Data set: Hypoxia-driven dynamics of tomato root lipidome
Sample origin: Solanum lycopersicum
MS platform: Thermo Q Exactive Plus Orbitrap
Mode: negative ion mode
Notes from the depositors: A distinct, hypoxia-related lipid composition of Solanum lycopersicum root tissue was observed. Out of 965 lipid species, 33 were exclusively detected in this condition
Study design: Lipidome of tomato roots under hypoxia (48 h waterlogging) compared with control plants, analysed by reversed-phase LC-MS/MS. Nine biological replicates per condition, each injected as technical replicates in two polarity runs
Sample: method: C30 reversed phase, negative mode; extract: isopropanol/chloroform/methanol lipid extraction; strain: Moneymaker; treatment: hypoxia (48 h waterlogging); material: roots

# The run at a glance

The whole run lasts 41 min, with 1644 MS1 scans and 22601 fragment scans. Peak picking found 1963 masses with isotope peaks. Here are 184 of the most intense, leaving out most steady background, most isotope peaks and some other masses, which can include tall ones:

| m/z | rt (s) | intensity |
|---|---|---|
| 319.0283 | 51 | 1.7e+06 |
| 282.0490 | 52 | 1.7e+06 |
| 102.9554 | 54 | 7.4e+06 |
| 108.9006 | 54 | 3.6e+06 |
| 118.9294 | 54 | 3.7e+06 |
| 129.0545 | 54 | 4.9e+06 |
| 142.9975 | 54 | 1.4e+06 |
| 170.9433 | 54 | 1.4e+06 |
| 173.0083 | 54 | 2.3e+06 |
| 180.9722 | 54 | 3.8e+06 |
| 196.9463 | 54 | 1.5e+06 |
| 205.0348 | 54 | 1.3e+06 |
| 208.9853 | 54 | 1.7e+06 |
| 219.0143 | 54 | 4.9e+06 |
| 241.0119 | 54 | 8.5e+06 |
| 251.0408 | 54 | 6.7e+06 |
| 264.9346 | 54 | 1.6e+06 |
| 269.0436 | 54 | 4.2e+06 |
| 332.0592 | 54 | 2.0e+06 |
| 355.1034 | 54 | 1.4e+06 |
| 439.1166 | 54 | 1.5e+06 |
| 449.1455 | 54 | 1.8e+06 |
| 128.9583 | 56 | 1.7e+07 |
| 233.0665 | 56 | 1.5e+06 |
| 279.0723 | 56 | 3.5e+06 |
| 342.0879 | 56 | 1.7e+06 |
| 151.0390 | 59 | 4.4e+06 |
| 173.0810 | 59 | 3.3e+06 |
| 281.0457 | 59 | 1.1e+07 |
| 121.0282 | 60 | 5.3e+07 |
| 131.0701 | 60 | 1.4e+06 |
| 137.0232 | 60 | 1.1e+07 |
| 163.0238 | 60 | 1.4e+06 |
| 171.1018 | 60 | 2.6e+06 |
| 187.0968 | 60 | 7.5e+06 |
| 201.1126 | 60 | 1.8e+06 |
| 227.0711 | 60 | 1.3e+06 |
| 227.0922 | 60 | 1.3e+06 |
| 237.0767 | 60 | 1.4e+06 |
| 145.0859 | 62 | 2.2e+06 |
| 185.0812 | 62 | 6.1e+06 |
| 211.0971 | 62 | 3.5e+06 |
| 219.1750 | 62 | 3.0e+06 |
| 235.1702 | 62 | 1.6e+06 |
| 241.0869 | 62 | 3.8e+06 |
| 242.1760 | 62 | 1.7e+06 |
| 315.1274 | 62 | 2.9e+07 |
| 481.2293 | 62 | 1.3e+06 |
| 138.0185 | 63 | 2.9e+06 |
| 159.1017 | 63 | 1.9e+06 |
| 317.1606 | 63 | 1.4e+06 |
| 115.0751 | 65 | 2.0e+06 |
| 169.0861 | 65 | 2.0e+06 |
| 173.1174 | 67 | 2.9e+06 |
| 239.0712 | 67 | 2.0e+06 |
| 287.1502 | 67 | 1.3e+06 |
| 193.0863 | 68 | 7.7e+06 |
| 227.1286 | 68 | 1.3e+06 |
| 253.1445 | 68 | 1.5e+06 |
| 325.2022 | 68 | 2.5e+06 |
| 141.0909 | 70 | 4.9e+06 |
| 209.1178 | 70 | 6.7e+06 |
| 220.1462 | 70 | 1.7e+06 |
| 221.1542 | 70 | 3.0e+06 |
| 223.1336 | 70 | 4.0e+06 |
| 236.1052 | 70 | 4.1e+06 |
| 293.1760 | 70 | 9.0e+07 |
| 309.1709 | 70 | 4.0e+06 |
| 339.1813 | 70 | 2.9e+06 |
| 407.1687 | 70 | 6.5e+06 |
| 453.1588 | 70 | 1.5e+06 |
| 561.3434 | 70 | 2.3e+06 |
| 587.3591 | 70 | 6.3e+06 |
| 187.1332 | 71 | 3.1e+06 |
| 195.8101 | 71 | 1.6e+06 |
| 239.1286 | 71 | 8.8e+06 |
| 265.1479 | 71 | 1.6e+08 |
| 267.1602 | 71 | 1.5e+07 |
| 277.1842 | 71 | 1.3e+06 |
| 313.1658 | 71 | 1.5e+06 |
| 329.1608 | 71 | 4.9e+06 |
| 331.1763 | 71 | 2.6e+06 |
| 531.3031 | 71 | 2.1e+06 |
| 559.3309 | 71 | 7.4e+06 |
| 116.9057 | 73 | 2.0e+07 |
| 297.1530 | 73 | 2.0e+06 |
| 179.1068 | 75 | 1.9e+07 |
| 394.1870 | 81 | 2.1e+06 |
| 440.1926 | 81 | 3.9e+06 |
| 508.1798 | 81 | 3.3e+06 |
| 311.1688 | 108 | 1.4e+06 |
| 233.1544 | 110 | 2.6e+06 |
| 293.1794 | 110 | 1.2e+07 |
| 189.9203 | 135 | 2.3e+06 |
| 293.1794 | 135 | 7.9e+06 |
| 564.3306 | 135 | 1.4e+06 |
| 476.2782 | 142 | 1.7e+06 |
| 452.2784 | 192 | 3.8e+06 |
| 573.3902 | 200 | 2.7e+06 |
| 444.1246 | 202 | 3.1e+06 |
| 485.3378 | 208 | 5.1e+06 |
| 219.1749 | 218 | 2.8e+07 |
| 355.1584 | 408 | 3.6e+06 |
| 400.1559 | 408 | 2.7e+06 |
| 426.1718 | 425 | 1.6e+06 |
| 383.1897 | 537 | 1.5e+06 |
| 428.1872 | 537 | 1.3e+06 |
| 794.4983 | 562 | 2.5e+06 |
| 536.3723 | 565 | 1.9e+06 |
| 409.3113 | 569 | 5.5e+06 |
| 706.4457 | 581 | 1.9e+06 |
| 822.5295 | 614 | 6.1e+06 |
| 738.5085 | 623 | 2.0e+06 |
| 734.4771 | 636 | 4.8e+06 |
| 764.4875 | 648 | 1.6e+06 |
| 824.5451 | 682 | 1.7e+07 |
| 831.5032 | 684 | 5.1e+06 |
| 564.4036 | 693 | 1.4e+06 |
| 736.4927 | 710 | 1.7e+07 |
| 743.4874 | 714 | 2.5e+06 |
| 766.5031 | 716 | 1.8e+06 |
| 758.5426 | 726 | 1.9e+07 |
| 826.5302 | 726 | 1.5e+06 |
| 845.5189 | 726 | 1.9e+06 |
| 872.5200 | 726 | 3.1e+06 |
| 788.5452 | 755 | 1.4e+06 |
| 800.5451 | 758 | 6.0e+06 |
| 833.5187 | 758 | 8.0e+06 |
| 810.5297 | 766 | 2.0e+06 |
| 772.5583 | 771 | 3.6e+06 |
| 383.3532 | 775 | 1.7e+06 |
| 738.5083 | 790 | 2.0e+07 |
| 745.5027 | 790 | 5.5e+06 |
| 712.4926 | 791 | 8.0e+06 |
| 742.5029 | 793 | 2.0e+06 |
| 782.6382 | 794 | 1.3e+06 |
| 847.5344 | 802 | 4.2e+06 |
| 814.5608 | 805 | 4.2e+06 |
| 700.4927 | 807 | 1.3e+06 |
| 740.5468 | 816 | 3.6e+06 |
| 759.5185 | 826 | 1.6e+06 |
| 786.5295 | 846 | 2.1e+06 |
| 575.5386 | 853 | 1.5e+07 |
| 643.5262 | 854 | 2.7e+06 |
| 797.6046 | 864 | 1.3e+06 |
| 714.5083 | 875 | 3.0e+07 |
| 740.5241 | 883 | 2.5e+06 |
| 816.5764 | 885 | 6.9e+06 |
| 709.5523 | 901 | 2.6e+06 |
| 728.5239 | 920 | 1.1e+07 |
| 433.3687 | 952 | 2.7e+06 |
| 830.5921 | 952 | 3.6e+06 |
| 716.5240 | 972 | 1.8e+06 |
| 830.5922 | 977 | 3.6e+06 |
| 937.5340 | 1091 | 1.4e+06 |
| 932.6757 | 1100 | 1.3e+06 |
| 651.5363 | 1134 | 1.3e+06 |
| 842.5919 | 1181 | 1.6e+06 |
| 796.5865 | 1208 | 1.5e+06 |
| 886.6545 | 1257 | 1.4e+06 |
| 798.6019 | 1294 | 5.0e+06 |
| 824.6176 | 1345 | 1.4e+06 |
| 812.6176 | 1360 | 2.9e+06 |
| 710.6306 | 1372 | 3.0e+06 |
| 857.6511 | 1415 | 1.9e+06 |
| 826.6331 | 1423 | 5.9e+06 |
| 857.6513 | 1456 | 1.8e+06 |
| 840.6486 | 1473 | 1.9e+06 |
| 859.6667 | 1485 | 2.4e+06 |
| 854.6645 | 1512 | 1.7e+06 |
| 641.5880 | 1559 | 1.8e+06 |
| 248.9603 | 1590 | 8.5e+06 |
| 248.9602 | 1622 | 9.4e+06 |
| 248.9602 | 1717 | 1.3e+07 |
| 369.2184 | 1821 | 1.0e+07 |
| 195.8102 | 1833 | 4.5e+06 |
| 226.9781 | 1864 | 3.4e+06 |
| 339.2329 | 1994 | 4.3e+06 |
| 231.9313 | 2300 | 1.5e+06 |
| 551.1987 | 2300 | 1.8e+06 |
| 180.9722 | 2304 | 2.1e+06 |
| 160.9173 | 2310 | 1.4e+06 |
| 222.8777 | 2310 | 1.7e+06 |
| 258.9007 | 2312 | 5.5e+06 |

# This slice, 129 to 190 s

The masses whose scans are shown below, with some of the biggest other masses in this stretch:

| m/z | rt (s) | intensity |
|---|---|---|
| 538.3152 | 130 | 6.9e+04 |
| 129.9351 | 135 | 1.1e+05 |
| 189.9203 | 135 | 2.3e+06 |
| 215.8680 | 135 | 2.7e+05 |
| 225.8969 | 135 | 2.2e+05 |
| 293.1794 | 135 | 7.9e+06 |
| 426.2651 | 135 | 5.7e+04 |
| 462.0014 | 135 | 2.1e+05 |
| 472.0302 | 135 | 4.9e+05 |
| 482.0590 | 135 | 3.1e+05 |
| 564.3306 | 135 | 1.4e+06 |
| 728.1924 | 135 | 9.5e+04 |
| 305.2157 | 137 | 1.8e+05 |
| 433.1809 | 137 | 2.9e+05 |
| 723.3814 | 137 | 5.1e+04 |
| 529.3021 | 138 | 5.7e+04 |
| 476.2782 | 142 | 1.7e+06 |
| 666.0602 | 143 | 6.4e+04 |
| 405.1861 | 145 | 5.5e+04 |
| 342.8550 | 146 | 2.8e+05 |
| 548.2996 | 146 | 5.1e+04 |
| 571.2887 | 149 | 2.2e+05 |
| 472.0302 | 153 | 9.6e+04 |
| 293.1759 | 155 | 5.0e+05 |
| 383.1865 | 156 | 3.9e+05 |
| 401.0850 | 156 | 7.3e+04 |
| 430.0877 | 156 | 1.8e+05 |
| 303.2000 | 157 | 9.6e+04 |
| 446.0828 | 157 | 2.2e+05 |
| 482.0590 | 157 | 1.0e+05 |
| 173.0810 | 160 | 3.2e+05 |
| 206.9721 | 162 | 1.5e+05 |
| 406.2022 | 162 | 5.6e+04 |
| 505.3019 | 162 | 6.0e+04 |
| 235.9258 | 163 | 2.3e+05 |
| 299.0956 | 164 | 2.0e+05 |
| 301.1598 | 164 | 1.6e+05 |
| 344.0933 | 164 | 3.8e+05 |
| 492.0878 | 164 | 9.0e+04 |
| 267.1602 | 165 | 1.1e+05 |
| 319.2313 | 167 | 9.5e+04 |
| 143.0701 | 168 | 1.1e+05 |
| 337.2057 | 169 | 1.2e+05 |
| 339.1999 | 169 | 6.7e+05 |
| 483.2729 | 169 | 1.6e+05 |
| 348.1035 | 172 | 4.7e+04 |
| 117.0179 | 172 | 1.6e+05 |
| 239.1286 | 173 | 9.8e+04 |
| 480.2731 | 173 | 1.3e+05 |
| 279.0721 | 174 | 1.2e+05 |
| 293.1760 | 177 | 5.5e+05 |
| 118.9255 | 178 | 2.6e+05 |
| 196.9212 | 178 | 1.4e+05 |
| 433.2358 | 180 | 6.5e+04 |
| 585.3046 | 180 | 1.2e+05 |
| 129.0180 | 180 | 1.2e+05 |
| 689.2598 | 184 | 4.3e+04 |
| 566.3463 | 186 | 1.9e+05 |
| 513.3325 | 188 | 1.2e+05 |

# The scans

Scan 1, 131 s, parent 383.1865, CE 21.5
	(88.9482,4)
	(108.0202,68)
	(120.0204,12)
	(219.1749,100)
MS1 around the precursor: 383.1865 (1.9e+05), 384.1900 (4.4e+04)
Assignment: Tentative composition C23H27O5-. Confidence 0.78.
Peak assignments:
219.1749 C15H23O-

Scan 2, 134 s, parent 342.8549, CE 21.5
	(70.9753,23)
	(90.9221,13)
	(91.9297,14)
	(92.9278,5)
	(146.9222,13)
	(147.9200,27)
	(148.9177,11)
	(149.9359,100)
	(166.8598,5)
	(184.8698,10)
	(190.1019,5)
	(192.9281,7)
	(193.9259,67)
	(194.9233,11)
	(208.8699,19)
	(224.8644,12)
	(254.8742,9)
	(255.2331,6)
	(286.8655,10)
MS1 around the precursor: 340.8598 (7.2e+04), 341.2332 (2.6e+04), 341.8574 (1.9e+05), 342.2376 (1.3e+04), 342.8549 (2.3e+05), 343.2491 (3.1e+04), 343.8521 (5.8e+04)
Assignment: Reads as inorganic or metal-containing ion. Confidence 0.80.

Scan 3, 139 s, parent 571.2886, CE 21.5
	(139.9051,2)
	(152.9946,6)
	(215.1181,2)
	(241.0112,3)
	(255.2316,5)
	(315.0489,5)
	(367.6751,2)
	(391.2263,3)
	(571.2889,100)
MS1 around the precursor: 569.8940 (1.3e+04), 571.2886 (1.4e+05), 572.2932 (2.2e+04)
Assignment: Fragments are those of a lysophosphatidylinositol. Mass fits LPI 16:0, C25H49O12P, as [M-H]-.
Peak assignments:
241.0112 C6H10O8P-
315.0489 C9H16O10P-
391.2263 C19H36O6P-
571.2889 C25H48O12P- precursor

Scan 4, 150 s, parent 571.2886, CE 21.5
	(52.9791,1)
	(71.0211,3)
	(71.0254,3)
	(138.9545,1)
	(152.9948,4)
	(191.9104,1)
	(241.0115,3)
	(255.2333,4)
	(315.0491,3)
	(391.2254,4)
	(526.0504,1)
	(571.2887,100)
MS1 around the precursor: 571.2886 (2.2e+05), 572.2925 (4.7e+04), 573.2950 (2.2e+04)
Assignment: lysophosphatidylinositol; LPI 16:0; C25H49O12P; [M-H]-.
Peak assignments:
241.0115 C6H10O8P-
255.2333 C16H31O2-
315.0491 C9H16O10P-
391.2254 C19H36O6P-
571.2887 C25H48O12P- precursor

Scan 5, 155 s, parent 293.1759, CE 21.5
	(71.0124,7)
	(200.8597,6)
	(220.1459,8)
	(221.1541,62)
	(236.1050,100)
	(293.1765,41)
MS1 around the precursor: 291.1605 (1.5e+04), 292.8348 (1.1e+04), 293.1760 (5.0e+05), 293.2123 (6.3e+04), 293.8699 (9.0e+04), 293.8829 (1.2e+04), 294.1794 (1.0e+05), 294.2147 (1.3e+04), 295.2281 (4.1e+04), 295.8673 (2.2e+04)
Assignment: Likely formula C17H26O4 ([M-H]-, ion C17H25O4-). Confidence 0.99.
Structure candidates for C17H26O4 [M-H]-, most likely first:
CC(C)(C)C1=CC(O)(CCC(=O)O)C=C(C(C)(C)C)C1=O 37%
CCOC(=O)C1=CC(O)(C(C)(C)C)C(=O)C(C(C)(C)C)=C1 4%
(3,5-ditert-butyl-4-hydroxyphenyl) 3-hydroxypropanoate, CC(C)(C)c1cc(OC(=O)CCO)cc(C(C)(C)C)c1O 4%
not listed 55%
Peak assignments:
221.1541 C14H21O2-
236.1050 C13H16O4-•
293.1765 C17H25O4- precursor

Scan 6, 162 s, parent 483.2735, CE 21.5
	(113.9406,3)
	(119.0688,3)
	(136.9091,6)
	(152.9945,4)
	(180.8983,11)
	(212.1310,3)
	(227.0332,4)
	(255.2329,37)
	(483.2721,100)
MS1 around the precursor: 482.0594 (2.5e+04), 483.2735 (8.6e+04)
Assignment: lysophosphatidylglycerol; LPG 16:0; C22H45O9P; [M-H]-. The spectrum gives chain length, not branching or attachment site.
Peak assignments:
227.0332 C6H12O7P-
255.2329 C16H31O2-
483.2721 C22H44O9P- precursor

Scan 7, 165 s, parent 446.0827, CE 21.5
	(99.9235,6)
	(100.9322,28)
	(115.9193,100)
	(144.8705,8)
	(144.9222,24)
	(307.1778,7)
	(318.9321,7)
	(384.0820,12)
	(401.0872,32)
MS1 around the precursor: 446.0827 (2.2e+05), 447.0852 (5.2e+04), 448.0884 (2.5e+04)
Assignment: Reads as inorganic or metal-containing ion. Confidence 0.80.

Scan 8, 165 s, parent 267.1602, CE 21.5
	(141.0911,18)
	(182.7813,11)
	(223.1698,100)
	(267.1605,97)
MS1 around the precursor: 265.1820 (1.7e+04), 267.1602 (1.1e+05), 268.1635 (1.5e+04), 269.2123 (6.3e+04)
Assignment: Ion formula C15H23O4-; adduct and structure open. Confidence 0.95.
Peak assignments:
141.0911 C8H13O2-
223.1698 C14H23O2-
267.1605 C15H23O4- precursor

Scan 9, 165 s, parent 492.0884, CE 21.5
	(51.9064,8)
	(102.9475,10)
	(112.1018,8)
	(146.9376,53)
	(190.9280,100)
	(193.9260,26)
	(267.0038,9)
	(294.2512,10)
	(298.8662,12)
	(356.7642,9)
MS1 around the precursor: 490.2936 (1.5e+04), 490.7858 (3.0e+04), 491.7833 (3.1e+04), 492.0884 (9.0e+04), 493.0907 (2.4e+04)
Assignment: Reads as inorganic or metal-containing ion. Confidence 0.65.

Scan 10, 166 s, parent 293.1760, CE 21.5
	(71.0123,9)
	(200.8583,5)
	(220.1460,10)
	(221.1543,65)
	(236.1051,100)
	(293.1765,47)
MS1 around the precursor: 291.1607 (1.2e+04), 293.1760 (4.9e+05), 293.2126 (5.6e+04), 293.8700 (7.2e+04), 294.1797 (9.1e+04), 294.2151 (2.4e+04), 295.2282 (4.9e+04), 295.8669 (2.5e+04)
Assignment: Likely formula C17H26O4 ([M-H]-, ion C17H25O4-). Confidence 0.99.
Structure candidates for C17H26O4 [M-H]-, most likely first:
CC(C)(C)C1=CC(O)(CCC(=O)O)C=C(C(C)(C)C)C1=O 37%
CCOC(=O)C1=CC(O)(C(C)(C)C)C(=O)C(C(C)(C)C)=C1 4%
(3,5-ditert-butyl-4-hydroxyphenyl) 3-hydroxypropanoate, CC(C)(C)c1cc(OC(=O)CCO)cc(C(C)(C)C)c1O 4%
not listed 55%
Peak assignments:
220.1460 C14H20O2-•
221.1543 C14H21O2-
236.1051 C13H16O4-•
293.1765 C17H25O4- precursor

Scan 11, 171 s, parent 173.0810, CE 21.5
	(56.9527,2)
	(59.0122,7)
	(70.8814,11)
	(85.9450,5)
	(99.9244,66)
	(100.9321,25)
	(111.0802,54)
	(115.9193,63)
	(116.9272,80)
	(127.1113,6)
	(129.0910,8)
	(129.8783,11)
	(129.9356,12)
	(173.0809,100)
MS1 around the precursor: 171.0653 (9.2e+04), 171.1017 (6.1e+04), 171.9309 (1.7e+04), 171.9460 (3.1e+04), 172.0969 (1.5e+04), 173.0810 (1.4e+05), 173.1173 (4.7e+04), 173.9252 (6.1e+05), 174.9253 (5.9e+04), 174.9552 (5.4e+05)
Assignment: Reads as inorganic or metal-containing ion. Confidence 0.80.

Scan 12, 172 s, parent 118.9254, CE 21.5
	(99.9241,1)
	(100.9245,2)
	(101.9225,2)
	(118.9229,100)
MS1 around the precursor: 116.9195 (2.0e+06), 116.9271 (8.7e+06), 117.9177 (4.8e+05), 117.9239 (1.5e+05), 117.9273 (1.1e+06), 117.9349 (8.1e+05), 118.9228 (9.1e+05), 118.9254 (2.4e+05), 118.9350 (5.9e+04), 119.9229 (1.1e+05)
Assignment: Reads as inorganic or metal-containing ion. Confidence 0.80.

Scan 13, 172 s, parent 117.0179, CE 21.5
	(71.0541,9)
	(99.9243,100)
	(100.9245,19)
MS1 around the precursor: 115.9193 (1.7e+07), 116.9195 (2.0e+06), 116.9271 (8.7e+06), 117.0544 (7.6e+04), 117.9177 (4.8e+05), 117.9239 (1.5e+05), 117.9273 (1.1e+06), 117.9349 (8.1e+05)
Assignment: Reads as inorganic or metal-containing ion. A better scan would help confirm this. Confidence 0.78. The spectrum may be mixed.

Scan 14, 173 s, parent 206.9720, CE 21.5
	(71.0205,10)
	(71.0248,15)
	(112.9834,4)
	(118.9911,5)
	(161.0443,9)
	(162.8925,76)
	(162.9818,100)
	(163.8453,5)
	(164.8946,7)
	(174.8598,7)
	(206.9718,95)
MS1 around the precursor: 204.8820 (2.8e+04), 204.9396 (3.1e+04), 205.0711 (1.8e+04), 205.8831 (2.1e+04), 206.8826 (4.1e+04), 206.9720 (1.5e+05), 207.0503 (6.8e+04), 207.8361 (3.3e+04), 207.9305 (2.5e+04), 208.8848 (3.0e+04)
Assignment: Reads as inorganic or metal-containing ion. Confidence 0.80.

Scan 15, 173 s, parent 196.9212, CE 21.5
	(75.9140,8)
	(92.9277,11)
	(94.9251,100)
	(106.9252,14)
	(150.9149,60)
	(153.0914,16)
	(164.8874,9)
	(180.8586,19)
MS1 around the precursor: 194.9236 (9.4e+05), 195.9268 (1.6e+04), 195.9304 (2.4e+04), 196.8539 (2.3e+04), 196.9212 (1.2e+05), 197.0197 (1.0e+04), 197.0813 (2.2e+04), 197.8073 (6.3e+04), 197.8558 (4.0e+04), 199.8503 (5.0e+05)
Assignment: Reads as inorganic or metal-containing ion. Confidence 0.80.

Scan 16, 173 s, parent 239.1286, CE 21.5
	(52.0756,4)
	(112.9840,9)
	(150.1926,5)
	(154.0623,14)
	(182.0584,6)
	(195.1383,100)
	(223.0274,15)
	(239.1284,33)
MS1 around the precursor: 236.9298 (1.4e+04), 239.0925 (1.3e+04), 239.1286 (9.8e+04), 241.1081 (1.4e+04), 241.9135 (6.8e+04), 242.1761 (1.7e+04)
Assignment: Likely formula C13H20O4 ([M-H]-, ion C13H19O4-). A better scan would help confirm this. Confidence 0.88.
Structure candidates for C13H20O4 [M-H]-, most likely first:
CC(C)CC(=O)C1=C(O)C(CC(C)C)OC1=O 6%
CC(C)(C)C(=O)C1(O)OC(=O)C=C1C(C)(C)C (in silico) 5%
not listed 89%
Peak assignments:
195.1383 C12H19O2-
239.1284 C13H19O4- precursor

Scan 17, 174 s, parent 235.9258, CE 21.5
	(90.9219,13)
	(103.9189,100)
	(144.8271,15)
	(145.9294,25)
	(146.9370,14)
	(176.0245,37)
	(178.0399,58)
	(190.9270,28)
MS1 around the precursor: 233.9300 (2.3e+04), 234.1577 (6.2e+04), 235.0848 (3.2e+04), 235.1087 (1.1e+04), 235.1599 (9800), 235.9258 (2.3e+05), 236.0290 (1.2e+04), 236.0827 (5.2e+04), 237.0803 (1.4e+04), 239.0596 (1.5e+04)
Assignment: Reads as inorganic or metal-containing ion. Confidence 0.80.

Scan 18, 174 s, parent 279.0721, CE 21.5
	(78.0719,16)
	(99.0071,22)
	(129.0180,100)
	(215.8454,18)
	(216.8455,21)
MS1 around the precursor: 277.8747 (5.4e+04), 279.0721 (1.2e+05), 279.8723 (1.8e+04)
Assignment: Tentative composition C10H15O9-. A better scan would help confirm this.

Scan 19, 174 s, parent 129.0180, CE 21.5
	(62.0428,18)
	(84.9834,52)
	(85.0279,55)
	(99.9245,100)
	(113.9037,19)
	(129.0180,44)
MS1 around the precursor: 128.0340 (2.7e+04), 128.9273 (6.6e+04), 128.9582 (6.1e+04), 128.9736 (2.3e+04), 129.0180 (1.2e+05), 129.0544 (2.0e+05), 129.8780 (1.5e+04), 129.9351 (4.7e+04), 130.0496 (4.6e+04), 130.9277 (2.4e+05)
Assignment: Reads as inorganic or metal-containing ion. Confidence 0.65. The spectrum may be mixed.

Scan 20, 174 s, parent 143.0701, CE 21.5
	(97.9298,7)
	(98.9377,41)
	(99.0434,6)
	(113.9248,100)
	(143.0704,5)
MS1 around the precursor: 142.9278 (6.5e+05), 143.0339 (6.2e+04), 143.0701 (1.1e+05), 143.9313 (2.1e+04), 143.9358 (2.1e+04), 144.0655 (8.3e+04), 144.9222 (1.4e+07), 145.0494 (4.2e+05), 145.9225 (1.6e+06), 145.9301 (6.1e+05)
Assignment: Reads as inorganic or metal-containing ion. Confidence 0.80. The spectrum may be mixed.

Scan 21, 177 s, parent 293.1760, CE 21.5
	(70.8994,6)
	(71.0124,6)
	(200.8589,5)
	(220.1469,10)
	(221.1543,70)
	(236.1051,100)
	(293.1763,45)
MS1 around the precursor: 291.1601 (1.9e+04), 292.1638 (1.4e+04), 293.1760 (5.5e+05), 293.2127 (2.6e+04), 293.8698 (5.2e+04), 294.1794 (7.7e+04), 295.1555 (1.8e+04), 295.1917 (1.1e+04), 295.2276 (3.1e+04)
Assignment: Ion formula C17H25O4-; adduct and structure open. Confidence 1.00.
Peak assignments:
220.1469 C14H20O2-•
221.1543 C14H21O2-
236.1051 C13H16O4-•
293.1763 C17H25O4- precursor

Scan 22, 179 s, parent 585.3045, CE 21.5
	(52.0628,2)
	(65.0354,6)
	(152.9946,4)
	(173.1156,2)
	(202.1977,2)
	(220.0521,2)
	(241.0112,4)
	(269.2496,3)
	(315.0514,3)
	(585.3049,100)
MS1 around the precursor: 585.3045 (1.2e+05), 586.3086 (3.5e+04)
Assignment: lysophosphatidylinositol; LPI 17:0; C26H51O12P; [M-H]-.
Peak assignments:
220.0521 C15H8O2-•
241.0112 C6H10O8P-
585.3049 C26H50O12P- precursor

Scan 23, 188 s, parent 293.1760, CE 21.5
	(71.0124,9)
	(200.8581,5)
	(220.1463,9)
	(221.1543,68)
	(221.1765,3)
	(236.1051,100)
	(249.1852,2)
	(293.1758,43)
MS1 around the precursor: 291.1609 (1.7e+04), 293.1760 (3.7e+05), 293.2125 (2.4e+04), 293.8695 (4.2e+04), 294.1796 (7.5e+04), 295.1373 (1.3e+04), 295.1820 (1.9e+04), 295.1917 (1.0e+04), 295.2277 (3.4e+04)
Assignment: Ion formula C17H25O4-; adduct and structure open. Confidence 1.00.
Peak assignments:
221.1543 C14H21O2-
236.1051 C13H16O4-•
293.1758 C17H25O4- precursor

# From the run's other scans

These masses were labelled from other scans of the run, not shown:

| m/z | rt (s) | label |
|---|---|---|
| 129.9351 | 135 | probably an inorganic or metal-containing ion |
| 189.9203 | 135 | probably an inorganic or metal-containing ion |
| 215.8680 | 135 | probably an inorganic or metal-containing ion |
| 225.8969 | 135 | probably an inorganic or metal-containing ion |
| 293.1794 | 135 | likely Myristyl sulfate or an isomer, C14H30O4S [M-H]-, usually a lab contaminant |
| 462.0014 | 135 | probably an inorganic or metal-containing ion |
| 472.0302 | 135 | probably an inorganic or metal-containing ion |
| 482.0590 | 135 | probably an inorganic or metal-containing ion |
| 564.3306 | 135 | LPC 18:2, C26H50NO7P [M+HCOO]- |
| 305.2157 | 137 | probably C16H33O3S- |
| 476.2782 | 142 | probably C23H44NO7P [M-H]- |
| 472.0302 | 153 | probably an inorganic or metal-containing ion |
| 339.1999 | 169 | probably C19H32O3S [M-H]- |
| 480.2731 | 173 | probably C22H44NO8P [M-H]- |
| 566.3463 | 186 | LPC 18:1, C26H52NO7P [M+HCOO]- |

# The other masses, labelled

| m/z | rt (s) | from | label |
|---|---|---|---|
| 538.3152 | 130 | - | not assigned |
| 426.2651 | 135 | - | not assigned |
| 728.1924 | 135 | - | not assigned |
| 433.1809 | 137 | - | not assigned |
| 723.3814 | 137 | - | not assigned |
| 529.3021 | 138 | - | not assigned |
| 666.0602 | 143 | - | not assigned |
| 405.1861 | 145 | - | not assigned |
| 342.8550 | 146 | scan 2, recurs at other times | probably an inorganic or metal-containing ion (perhaps background, or a peak's tail) |
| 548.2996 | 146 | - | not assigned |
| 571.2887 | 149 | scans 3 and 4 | LPI 16:0, C25H49O12P [M-H]- |
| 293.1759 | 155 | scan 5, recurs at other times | probably C17H26O4 [M-H]- (perhaps background, or a peak's tail) |
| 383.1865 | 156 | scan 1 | tentatively C23H27O5- |
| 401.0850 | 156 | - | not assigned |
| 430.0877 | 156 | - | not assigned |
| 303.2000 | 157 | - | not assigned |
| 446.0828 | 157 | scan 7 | probably an inorganic or metal-containing ion |
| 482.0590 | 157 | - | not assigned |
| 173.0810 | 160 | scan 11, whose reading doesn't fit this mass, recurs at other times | not assigned (perhaps background, or a peak's tail) |
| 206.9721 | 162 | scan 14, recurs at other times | probably an inorganic or metal-containing ion (perhaps background, or a peak's tail) |
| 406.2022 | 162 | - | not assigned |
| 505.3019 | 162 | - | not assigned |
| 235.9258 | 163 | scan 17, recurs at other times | probably an inorganic or metal-containing ion (perhaps background, or a peak's tail) |
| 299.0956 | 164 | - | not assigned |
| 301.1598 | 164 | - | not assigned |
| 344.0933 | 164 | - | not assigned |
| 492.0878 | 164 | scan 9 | probably an inorganic or metal-containing ion |
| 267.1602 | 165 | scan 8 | C15H23O4- |
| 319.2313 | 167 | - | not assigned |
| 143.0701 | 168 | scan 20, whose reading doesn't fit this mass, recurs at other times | not assigned (perhaps background, or a peak's tail) |
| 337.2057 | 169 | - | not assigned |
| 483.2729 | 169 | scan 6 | LPG 16:0, C22H45O9P [M-H]- |
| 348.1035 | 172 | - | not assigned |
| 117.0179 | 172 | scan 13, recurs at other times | probably an inorganic or metal-containing ion (perhaps background, or a peak's tail) |
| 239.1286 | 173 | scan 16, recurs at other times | probably C13H20O4 [M-H]- (perhaps background, or a peak's tail) |
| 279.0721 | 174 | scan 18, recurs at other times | tentatively C10H15O9- (perhaps background, or a peak's tail) |
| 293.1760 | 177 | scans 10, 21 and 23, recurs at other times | probably C17H26O4 [M-H]- (perhaps background, or a peak's tail) |
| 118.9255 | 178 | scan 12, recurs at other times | probably an inorganic or metal-containing ion (perhaps background, or a peak's tail) |
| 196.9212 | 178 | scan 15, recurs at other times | probably an inorganic or metal-containing ion (perhaps background, or a peak's tail) |
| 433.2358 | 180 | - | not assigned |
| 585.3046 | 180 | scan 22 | LPI 17:0, C26H51O12P [M-H]- |
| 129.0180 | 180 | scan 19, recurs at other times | probably an inorganic or metal-containing ion (perhaps background, or a peak's tail) |
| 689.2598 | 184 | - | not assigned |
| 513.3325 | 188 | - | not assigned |